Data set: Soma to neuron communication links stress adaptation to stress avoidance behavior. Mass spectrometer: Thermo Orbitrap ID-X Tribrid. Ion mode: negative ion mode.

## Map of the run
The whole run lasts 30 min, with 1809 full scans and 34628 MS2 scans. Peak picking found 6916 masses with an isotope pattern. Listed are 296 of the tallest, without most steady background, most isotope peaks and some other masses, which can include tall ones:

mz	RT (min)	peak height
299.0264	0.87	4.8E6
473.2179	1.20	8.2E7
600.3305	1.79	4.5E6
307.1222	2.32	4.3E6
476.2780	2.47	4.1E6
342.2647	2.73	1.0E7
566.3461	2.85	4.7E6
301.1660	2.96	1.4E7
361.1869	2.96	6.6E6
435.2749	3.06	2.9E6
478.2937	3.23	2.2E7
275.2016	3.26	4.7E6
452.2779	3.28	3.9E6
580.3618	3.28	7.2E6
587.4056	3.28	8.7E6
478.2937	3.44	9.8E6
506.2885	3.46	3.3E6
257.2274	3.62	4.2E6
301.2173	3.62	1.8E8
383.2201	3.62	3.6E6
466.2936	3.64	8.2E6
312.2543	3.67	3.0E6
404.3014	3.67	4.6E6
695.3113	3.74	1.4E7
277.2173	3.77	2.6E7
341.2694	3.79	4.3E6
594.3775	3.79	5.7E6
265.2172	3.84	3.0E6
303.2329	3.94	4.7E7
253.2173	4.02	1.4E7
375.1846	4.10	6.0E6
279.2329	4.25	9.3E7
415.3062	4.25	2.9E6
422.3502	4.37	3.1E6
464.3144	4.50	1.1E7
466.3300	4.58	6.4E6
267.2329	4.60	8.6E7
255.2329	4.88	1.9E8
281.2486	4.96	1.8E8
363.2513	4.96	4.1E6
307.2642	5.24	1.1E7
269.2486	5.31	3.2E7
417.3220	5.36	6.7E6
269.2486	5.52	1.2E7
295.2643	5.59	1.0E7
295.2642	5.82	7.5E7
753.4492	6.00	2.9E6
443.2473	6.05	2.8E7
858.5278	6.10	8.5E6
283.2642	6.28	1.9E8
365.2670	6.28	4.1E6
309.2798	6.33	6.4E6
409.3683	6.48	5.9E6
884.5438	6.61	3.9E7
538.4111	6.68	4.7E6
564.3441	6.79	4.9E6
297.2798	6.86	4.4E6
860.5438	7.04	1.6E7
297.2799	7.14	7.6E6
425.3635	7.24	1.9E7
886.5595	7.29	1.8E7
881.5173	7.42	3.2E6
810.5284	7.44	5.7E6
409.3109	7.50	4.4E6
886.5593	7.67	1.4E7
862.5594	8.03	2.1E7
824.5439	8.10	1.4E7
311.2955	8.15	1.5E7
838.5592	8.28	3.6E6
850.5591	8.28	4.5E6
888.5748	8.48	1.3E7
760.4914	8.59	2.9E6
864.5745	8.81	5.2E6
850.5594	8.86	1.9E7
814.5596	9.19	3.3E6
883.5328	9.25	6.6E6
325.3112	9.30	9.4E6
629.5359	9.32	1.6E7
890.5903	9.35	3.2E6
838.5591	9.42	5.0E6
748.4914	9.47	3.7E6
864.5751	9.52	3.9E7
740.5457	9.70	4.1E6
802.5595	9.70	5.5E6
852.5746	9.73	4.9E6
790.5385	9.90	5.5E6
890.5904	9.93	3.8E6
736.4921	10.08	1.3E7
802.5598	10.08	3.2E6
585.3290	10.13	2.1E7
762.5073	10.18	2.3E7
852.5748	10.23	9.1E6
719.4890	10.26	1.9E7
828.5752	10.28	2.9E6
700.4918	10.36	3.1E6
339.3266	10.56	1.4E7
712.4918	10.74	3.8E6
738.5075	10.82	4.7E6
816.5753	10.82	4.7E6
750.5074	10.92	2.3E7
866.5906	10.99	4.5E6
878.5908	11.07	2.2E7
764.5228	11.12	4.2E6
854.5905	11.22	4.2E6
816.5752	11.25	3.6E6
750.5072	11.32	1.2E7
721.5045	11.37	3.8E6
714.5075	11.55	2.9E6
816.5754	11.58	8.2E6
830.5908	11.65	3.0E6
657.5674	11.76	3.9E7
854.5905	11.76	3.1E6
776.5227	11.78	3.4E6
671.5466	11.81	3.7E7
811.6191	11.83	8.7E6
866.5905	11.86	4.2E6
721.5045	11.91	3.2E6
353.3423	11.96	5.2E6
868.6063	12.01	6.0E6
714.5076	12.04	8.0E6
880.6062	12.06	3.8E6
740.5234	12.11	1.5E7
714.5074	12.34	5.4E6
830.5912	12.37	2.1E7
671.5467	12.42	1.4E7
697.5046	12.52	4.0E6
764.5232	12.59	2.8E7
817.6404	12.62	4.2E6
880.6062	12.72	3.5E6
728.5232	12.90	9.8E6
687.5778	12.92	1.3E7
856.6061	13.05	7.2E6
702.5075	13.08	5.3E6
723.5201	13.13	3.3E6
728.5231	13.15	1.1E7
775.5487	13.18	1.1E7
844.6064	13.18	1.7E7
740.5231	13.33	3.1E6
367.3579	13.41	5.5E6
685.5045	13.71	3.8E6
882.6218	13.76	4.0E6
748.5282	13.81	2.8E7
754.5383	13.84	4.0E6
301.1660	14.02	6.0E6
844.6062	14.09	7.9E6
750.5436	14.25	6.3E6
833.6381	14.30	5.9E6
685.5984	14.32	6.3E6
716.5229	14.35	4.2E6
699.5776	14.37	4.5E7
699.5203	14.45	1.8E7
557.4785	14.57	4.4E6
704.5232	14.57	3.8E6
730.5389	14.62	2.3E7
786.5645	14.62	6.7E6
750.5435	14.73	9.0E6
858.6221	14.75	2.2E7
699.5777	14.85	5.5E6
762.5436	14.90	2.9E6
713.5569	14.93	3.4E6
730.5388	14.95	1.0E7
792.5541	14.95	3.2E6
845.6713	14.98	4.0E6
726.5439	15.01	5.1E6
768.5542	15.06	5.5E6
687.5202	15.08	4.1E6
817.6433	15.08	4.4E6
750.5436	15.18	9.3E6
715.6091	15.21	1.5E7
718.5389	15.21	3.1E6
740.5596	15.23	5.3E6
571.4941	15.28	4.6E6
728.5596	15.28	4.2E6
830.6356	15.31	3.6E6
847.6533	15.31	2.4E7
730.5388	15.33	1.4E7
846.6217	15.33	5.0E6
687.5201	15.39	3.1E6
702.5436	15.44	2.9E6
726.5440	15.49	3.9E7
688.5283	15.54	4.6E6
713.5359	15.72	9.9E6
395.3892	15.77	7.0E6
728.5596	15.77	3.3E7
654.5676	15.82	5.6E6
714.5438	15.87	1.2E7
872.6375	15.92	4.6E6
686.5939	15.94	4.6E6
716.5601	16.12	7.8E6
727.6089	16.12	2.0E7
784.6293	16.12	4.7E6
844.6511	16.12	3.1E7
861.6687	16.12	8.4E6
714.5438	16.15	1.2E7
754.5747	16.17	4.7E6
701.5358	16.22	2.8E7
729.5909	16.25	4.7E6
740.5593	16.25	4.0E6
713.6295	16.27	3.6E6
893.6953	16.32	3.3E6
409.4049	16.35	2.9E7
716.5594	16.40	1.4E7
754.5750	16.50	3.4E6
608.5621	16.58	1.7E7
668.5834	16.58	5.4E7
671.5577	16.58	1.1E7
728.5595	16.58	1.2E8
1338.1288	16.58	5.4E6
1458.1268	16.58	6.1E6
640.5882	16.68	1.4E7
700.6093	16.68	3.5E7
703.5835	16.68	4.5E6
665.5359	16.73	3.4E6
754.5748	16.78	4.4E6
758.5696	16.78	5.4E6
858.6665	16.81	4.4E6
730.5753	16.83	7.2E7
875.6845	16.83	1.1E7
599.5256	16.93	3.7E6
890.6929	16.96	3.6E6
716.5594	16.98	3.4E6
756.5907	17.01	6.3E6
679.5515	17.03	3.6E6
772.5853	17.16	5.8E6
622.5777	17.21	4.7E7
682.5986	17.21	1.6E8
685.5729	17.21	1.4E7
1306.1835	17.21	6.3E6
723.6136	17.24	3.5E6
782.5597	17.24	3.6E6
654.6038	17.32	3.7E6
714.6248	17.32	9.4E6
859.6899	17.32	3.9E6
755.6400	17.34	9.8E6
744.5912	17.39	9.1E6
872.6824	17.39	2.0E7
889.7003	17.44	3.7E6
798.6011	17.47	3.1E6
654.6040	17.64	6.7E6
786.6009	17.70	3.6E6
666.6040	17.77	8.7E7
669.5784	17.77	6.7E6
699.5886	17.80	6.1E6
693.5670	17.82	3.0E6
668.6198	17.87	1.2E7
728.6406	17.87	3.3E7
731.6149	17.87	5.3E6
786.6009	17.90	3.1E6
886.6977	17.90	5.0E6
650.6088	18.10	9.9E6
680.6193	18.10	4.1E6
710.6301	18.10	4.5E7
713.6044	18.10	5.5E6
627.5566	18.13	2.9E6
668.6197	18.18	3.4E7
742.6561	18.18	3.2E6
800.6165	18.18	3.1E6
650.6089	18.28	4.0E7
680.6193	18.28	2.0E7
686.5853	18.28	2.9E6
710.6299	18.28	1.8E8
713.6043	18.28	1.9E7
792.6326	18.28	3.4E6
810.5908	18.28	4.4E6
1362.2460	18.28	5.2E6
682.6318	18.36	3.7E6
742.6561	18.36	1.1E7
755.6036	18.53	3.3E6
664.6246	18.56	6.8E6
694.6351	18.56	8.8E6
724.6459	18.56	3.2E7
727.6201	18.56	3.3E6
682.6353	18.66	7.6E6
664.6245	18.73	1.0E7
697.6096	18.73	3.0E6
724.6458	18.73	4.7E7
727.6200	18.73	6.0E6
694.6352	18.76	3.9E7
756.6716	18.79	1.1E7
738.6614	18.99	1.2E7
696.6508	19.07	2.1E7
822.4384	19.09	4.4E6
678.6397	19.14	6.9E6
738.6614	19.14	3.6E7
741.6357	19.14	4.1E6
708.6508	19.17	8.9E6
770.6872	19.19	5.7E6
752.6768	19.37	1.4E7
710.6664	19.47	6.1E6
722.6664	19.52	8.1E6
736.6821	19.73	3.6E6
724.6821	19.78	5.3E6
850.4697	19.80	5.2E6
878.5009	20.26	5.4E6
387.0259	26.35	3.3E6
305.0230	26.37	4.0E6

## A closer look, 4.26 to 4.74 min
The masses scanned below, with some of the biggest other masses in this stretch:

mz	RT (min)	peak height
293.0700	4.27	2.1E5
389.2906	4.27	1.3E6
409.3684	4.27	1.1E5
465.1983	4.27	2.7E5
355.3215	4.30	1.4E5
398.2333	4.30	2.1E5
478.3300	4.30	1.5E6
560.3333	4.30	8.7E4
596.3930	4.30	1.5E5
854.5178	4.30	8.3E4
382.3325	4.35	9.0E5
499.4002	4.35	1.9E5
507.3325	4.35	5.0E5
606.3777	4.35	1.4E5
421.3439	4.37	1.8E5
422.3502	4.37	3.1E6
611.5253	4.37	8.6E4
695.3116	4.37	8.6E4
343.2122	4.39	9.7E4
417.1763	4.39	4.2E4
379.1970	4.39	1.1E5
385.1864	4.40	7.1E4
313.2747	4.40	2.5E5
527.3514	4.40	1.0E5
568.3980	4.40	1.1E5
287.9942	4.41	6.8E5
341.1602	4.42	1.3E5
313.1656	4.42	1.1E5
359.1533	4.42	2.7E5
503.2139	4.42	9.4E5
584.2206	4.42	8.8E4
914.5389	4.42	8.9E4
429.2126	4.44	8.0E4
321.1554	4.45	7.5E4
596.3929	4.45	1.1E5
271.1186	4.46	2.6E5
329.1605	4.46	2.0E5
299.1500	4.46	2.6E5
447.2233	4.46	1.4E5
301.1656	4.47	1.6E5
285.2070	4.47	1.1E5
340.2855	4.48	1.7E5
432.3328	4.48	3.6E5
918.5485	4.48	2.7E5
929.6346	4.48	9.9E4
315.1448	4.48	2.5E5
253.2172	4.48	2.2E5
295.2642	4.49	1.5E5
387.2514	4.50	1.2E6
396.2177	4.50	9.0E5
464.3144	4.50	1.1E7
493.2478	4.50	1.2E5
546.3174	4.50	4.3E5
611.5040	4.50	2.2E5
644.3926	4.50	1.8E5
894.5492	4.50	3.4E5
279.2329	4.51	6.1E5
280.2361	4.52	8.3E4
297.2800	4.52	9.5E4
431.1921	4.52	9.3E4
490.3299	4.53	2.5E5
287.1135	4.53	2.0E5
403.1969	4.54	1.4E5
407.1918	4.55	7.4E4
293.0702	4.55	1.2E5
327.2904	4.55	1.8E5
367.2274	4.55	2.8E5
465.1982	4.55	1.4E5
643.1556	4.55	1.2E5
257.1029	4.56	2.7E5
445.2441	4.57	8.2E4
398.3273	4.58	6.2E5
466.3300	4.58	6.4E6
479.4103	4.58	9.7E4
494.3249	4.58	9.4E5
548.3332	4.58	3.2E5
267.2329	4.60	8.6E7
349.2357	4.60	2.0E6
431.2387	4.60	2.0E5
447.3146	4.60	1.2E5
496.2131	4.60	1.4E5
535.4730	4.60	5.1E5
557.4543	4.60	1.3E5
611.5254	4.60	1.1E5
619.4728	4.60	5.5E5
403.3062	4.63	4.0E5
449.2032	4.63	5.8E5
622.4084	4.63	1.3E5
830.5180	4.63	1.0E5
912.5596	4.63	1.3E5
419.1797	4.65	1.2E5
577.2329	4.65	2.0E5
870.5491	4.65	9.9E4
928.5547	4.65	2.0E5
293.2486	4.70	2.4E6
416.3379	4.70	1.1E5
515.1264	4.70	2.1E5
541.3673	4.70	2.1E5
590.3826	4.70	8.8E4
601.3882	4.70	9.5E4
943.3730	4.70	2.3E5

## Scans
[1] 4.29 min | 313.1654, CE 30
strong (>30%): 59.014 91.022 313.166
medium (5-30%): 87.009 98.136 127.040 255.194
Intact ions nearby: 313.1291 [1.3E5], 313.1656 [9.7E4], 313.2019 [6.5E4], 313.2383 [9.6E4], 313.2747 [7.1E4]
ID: Ion formula probably C16H25O6-. A better scan would help confirm this. Estimated probability 0.85. The spectrum may be mixed.
Fragment ions:
59.014 C2H3O2-
87.009 C3H3O3-
127.040 C6H7O3-
313.166 C16H25O6- (precursor)

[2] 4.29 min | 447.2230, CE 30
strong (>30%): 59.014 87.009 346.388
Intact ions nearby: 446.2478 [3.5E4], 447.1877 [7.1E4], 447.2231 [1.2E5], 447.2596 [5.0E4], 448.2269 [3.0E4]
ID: Ion formula probably C21H35O10-. Estimated probability 0.89. The spectrum may be mixed.
Fragment ions:
59.014 C2H3O2-
87.009 C3H3O3-

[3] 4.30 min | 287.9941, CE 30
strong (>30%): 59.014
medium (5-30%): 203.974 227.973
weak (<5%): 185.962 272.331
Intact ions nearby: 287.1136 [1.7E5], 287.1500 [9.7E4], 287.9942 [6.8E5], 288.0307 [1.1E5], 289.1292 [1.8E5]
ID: Mass differences fit C2H4O2 to 227.973. Formula candidates: C8H8N3O5P2-, score 0.44; C6H11NO8PS-, score 0.17.

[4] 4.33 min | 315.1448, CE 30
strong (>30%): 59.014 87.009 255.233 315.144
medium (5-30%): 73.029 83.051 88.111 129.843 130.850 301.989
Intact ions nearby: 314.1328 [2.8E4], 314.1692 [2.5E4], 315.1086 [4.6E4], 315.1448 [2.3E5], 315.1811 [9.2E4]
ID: Ion formula probably C15H23O7-. A better scan would help confirm this. Estimated probability 0.71.
Fragment ions:
59.014 C2H3O2-
73.029 C3H5O2-
83.051 C5H7O-
87.009 C3H3O3-
315.144 C15H23O7- (precursor)

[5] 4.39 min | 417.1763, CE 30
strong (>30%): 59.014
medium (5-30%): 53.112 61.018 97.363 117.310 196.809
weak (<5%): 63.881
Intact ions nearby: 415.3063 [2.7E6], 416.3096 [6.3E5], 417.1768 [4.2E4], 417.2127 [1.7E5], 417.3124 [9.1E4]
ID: Composition C19H29O10-; not identified further. Estimated probability 0.90. The spectrum may be mixed.
Fragment ions:
59.014 C2H3O2-

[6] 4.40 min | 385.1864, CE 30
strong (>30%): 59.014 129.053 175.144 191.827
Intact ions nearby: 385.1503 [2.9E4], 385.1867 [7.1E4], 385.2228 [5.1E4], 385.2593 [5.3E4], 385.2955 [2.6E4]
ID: Ion formula probably C19H29O8-. The spectrum may be mixed.

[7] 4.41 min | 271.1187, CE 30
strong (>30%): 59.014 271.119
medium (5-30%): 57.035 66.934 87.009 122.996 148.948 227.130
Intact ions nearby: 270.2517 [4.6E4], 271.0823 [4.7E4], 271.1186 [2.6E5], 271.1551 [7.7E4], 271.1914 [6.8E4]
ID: Composition C13H19O6-; not identified further. A better scan would help confirm this. Estimated probability 0.97.
Fragment ions:
57.035 C3H5O-
59.014 C2H3O2-
87.009 C3H3O3-
271.119 C13H19O6- (precursor)

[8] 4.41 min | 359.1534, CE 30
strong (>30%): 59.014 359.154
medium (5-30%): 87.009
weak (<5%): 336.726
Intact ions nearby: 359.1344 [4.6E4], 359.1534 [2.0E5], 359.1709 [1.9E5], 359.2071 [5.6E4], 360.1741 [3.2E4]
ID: Ion formula probably C17H25O8-. What was isolated is the M+2 isotope of that ion. Estimated probability 0.64. The spectrum may be mixed.

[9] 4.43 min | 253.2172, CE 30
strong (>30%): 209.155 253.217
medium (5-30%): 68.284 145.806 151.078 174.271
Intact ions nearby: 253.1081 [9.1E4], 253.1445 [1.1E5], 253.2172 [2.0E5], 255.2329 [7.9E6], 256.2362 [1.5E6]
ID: Likely formula C16H30O2 ([M-H]-, ion C16H29O2-). Estimated probability 0.98. The spectrum may be mixed.
Fragment ions:
209.155 C13H21O2- (loss of C3H8)
253.217 C16H29O2- (precursor)

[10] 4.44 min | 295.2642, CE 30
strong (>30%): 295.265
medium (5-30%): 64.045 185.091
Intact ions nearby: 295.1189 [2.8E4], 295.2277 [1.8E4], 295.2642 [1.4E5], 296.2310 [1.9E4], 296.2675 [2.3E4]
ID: Ion formula probably C19H35O2-. A better scan would help confirm this.

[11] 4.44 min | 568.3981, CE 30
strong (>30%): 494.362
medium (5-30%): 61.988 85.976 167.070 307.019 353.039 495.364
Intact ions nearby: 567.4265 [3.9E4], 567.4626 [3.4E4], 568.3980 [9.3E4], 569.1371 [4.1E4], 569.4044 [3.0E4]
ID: Ion formula probably C28H59NO8P-. Estimated probability 0.62.
Fragment ions:
167.070 C9H11O3-
494.362 C25H53NO6P- (loss of C3H6O2)

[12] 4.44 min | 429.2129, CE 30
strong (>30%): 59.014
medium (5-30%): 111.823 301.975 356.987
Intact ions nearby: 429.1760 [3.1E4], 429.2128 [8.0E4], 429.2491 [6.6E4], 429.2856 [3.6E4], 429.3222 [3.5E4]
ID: Composition C21H33O9-; not identified further. A better scan would help confirm this. Estimated probability 0.97. The spectrum may be mixed.
Fragment ions:
59.014 C2H3O2-

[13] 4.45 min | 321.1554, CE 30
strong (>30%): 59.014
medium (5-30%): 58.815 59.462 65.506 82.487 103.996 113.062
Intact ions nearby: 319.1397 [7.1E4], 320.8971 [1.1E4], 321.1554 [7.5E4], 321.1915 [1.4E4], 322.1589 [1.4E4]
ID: Composition C14H25O8-; not identified further. Much of the strong signal is not assigned to this ion.

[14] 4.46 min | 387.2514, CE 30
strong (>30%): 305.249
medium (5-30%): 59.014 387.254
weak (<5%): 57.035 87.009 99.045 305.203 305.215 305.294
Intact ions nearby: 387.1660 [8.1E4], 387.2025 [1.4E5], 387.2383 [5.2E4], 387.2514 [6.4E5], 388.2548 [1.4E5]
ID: Ion formula probably C24H35O4-. Estimated probability 0.71.
Fragment ions:
59.014 C2H3O2-
305.249 C20H33O2- (loss of C4H2O2)
387.254 C24H35O4- (precursor)

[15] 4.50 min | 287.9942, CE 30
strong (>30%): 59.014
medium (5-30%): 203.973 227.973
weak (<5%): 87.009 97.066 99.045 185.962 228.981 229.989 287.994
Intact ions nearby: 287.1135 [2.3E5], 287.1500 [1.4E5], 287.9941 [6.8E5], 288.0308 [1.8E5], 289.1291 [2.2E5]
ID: Mass differences fit C2H4O2 to 227.973. Formula candidates: C8H8N3O5P2-, score 0.39; C10H8Cl2N3O3-, score 0.23.

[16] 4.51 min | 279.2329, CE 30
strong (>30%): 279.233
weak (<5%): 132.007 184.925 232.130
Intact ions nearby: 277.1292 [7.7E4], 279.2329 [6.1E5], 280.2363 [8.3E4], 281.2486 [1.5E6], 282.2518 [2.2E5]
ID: Composition C18H31O2-; not identified further. A better scan would help confirm this.

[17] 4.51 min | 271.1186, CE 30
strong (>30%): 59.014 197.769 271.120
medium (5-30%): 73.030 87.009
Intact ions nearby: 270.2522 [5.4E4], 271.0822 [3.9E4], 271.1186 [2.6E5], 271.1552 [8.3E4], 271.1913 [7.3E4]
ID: Ion formula probably C13H19O6-. Estimated probability 0.89.
Fragment ions:
59.014 C2H3O2-
73.030 C3H5O2-
87.009 C3H3O3-
271.120 C13H19O6- (precursor)

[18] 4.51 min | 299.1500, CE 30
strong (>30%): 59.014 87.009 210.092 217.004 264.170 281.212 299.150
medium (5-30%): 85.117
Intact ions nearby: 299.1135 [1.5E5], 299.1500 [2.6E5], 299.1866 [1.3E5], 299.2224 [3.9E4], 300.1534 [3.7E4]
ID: Composition C15H23O6-; not identified further. This ion alone may not settle the call. The spectrum may be mixed.

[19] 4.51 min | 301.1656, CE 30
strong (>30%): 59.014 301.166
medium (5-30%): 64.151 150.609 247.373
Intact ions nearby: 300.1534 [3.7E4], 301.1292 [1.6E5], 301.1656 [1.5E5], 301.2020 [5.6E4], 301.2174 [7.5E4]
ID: Composition C15H25O6-; not identified further. A better scan would help confirm this. Estimated probability 0.97. The spectrum may be mixed.
Fragment ions:
59.014 C2H3O2-
301.166 C15H25O6- (precursor)

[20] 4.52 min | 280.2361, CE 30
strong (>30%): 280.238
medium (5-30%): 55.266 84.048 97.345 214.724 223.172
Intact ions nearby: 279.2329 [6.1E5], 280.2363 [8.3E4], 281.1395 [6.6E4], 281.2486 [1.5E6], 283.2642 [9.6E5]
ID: Ion formula probably C18H31O2-. What was isolated is the M+1 isotope of that ion.

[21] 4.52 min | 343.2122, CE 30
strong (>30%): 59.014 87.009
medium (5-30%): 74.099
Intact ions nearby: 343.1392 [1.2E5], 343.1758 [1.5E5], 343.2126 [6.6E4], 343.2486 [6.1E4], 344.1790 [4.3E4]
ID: Composition C18H31O6-; not identified further. Estimated probability 0.93. The spectrum may be mixed.
Fragment ions:
59.014 C2H3O2-
87.009 C3H3O3-

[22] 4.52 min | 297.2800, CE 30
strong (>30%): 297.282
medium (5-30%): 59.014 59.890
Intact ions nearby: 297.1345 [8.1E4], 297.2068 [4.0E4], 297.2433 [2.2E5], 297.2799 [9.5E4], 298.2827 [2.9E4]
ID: Ion formula probably C19H37O2-. A better scan would help confirm this. Estimated probability 0.81. The spectrum may be mixed.
Fragment ions:
59.014 C2H3O2-
297.282 C19H37O2- (precursor)

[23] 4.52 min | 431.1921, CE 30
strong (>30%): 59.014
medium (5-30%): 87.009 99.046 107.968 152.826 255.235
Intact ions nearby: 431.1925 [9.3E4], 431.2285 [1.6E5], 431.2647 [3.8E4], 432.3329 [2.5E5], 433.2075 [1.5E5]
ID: Composition C20H31O10-; not identified further. A better scan would help confirm this. Estimated probability 0.93. The spectrum may be mixed.
Fragment ions:
59.014 C2H3O2-
87.009 C3H3O3-
99.046 C5H7O2-

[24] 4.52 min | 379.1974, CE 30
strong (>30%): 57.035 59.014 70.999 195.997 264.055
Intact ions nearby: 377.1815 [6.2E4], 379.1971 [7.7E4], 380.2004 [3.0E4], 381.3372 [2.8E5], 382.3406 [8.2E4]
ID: Ion formula probably C17H31O9-. A better scan would help confirm this. Much of the strong signal is not assigned to this ion.

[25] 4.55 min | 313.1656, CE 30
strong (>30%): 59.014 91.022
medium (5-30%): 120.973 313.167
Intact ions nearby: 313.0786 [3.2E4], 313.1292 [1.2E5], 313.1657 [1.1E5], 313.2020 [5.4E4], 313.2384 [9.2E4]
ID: Ion formula probably C16H25O6-. A better scan would help confirm this. Estimated probability 0.76. The spectrum may be mixed.
Fragment ions:
59.014 C2H3O2-
313.167 C16H25O6- (precursor)

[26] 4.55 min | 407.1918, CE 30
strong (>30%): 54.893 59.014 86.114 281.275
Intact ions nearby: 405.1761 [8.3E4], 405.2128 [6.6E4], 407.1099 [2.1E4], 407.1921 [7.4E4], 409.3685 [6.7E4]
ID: Ion formula probably C18H31O10-. Much of the strong signal is not assigned to this ion.

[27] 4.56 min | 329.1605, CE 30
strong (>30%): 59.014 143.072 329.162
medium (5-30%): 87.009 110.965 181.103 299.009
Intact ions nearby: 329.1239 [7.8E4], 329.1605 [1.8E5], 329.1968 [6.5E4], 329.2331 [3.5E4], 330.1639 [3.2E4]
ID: Composition C16H25O7-; not identified further. A better scan would help confirm this. Estimated probability 0.92. The spectrum may be mixed.
Fragment ions:
59.014 C2H3O2-
87.009 C3H3O3-
143.072 C7H11O3-
181.103 C14H13-
329.162 C16H25O7- (precursor)

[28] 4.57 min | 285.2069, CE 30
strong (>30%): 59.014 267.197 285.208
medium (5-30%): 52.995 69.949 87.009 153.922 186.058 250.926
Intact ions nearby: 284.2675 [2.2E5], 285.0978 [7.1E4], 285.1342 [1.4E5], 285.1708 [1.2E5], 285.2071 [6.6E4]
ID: Composition C16H29O4-; not identified further. A better scan would help confirm this. Estimated probability 0.93. The spectrum may be mixed.
Fragment ions:
59.014 C2H3O2-
87.009 C3H3O3-
267.197 C16H27O3- (loss of H2O)
285.208 C16H29O4- (precursor)

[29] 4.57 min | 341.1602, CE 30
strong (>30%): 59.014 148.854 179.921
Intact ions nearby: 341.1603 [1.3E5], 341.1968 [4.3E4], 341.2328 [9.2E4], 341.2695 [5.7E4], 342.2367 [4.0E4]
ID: Ion formula probably C17H25O7-. The spectrum may be mixed.

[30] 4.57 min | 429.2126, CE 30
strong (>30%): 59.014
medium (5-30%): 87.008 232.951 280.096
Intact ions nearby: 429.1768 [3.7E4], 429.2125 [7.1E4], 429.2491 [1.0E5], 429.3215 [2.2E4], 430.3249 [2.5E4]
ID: Ion formula probably C21H33O9-. Estimated probability 0.77. The spectrum may be mixed.
Fragment ions:
59.014 C2H3O2-
87.008 C3H3O3-
280.096 C14H16O6-•

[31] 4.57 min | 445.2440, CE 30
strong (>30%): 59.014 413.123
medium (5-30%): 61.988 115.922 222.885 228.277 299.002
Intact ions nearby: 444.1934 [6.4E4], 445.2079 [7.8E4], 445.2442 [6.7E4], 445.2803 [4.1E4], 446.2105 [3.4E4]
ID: Ion formula probably C22H37O9-. A better scan would help confirm this. Much of the strong signal is not assigned to this ion. The spectrum may be mixed.

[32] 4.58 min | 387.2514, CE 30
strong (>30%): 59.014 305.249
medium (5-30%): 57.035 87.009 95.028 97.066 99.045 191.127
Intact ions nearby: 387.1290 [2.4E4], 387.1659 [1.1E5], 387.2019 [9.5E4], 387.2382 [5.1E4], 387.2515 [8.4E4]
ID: Ion formula probably C24H35O4-. Estimated probability 0.71. The spectrum may be mixed.
Fragment ions:
57.035 C3H5O-
59.014 C2H3O2-
87.009 C3H3O3-
97.066 C6H9O-
99.045 C5H7O2-
305.249 C20H33O2- (loss of C4H2O2)

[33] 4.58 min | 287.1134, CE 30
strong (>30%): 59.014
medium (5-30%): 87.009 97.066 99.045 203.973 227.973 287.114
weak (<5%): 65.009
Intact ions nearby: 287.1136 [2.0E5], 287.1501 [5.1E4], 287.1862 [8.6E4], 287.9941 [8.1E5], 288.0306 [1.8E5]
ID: Ion formula probably C13H19O7-. Estimated probability 0.56.
Fragment ions:
59.014 C2H3O2-
87.009 C3H3O3-
97.066 C6H9O-
99.045 C5H7O2-
287.114 C13H19O7- (precursor)

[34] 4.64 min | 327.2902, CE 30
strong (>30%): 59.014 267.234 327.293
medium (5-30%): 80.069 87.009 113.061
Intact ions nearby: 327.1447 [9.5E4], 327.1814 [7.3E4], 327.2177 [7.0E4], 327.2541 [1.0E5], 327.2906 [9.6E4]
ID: Composition C20H39O3-; not identified further. Estimated probability 0.94.
Fragment ions:
59.014 C2H3O2-
87.009 C3H3O3-
113.061 C6H9O2-
267.234 C17H31O2- (loss of C3H8O)
327.293 C20H39O3- (precursor)

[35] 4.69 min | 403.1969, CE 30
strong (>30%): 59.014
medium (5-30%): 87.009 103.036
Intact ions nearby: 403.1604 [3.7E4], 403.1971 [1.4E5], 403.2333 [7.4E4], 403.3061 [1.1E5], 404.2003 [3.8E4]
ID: Ion formula probably C19H31O9-. Estimated probability 0.88. The spectrum may be mixed.
Fragment ions:
59.014 C2H3O2-
87.009 C3H3O3-

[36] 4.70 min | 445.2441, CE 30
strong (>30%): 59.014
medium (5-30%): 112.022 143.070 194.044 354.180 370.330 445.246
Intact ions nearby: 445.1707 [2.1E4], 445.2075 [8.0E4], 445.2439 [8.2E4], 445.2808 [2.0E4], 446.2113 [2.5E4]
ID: Ion formula probably C22H37O9-. A better scan would help confirm this. Estimated probability 0.88. The spectrum may be mixed.
Fragment ions:
59.014 C2H3O2-
143.070 C7H11O3-
445.246 C22H37O9- (precursor)

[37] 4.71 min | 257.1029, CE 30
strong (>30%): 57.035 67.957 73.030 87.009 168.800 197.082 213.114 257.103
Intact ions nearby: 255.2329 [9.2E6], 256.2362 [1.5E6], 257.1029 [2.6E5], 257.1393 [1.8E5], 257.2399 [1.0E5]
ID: Ion formula probably C12H17O6-. Estimated probability 0.88. The spectrum may be mixed.
Fragment ions:
57.035 C3H5O-
73.030 C3H5O2-
87.009 C3H3O3-
197.082 C10H13O4- (loss of C2H4O2)
257.103 C12H17O6- (precursor)

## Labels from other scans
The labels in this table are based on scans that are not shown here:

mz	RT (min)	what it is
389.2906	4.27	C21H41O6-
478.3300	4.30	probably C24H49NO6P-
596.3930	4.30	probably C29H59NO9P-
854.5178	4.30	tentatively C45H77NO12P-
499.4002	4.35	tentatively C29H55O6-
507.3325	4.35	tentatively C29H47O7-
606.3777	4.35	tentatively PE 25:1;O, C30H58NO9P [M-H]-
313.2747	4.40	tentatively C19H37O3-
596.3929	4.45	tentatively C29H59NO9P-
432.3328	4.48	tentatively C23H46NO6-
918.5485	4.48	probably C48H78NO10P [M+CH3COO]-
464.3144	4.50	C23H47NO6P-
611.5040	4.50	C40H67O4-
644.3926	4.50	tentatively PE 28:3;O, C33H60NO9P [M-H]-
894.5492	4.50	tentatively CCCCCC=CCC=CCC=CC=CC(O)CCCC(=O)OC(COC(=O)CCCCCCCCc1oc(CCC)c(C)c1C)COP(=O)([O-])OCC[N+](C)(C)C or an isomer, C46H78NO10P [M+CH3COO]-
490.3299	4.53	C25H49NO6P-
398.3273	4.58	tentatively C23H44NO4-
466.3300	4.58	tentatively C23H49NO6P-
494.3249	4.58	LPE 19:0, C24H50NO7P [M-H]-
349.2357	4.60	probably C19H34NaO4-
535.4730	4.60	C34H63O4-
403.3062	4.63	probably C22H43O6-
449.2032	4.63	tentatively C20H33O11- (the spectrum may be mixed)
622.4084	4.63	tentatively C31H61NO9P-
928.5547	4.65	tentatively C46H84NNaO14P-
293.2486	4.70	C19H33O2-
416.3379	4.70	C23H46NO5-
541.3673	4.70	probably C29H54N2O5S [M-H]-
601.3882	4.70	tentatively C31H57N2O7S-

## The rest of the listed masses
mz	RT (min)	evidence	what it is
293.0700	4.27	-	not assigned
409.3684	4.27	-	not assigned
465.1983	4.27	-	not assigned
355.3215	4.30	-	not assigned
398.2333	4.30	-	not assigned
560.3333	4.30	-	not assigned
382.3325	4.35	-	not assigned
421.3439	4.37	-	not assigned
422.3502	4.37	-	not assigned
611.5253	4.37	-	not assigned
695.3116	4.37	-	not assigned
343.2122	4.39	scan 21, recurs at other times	C18H31O6- (the spectrum may be mixed) (perhaps background, or a peak's tail)
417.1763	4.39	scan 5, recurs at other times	C19H29O10- (the spectrum may be mixed) (perhaps background, or a peak's tail)
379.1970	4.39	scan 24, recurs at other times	tentatively C17H31O9- (the spectrum may be mixed) (perhaps background, or a peak's tail)
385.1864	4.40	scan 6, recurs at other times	tentatively C19H29O8- (the spectrum may be mixed) (perhaps background, or a peak's tail)
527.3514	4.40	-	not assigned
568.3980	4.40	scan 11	tentatively C28H59NO8P-
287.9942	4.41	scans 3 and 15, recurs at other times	not assigned (perhaps background, or a peak's tail)
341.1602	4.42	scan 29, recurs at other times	tentatively C17H25O7- (the spectrum may be mixed) (perhaps background, or a peak's tail)
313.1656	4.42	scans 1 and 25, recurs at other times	tentatively C16H25O6- (the spectrum may be mixed) (perhaps background, or a peak's tail)
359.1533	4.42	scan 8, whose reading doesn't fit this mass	not assigned
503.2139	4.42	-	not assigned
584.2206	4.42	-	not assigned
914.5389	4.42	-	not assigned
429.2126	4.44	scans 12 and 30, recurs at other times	probably C21H33O9- (the spectrum may be mixed) (perhaps background, or a peak's tail)
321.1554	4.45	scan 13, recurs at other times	probably C14H25O8- (the spectrum may be mixed) (perhaps background, or a peak's tail)
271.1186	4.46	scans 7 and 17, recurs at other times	probably C13H19O6- (perhaps background, or a peak's tail)
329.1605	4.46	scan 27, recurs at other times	probably C16H25O7- (the spectrum may be mixed) (perhaps background, or a peak's tail)
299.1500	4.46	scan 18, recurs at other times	probably C15H23O6- (the spectrum may be mixed) (perhaps background, or a peak's tail)
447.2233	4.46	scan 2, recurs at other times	tentatively C21H35O10- (the spectrum may be mixed) (perhaps background, or a peak's tail)
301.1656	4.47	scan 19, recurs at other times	probably C15H25O6- (the spectrum may be mixed) (perhaps background, or a peak's tail)
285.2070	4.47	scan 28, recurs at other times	probably C16H29O4- (the spectrum may be mixed) (perhaps background, or a peak's tail)
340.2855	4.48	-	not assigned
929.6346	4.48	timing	probably [2M-H]- of the molecule that gives 464.3144 (C23H48NO6P)
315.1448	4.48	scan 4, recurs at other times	tentatively C15H23O7- (perhaps background, or a peak's tail)
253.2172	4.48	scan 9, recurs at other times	probably C16H30O2 [M-H]- (the spectrum may be mixed) (perhaps background, or a peak's tail)
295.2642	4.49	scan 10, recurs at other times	tentatively C19H35O2- (perhaps background, or a peak's tail)
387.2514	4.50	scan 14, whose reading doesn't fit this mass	not assigned
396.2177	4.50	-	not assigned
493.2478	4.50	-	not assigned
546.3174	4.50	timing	probably [M-H+CH3COONa]- of the molecule that gives 464.3144 (C23H48NO6P)
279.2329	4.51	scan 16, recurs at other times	probably C18H31O2- (perhaps background, or a peak's tail)
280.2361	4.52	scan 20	perhaps an isotope peak of C18H31O2-
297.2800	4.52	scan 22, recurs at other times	tentatively C19H37O2- (the spectrum may be mixed) (perhaps background, or a peak's tail)
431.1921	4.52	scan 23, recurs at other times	probably C20H31O10- (the spectrum may be mixed) (perhaps background, or a peak's tail)
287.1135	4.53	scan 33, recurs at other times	tentatively C13H19O7- (perhaps background, or a peak's tail)
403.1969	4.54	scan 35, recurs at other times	tentatively C19H31O9- (the spectrum may be mixed) (perhaps background, or a peak's tail)
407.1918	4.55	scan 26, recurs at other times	tentatively C18H31O10- (the spectrum may be mixed) (perhaps background, or a peak's tail)
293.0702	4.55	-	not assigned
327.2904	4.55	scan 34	C20H39O3-
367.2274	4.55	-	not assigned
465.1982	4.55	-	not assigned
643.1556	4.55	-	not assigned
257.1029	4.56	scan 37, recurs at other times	tentatively C12H17O6- (the spectrum may be mixed) (perhaps background, or a peak's tail)
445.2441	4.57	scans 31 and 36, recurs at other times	tentatively C22H37O9- (the spectrum may be mixed) (perhaps background, or a peak's tail)
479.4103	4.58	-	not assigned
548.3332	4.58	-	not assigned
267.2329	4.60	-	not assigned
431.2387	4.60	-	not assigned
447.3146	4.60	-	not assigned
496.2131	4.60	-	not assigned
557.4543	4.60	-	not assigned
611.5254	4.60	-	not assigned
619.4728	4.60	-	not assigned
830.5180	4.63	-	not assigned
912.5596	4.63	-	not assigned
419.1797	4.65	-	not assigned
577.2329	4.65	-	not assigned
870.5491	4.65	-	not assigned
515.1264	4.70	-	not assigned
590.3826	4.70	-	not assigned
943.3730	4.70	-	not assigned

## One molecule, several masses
- At 4.50 min, 3 masses probably come from one molecule, C23H48NO6P: 464.3144 [M-H]-, 546.3174 [M-H+CH3COONa]- and 929.6346 [2M-H]-.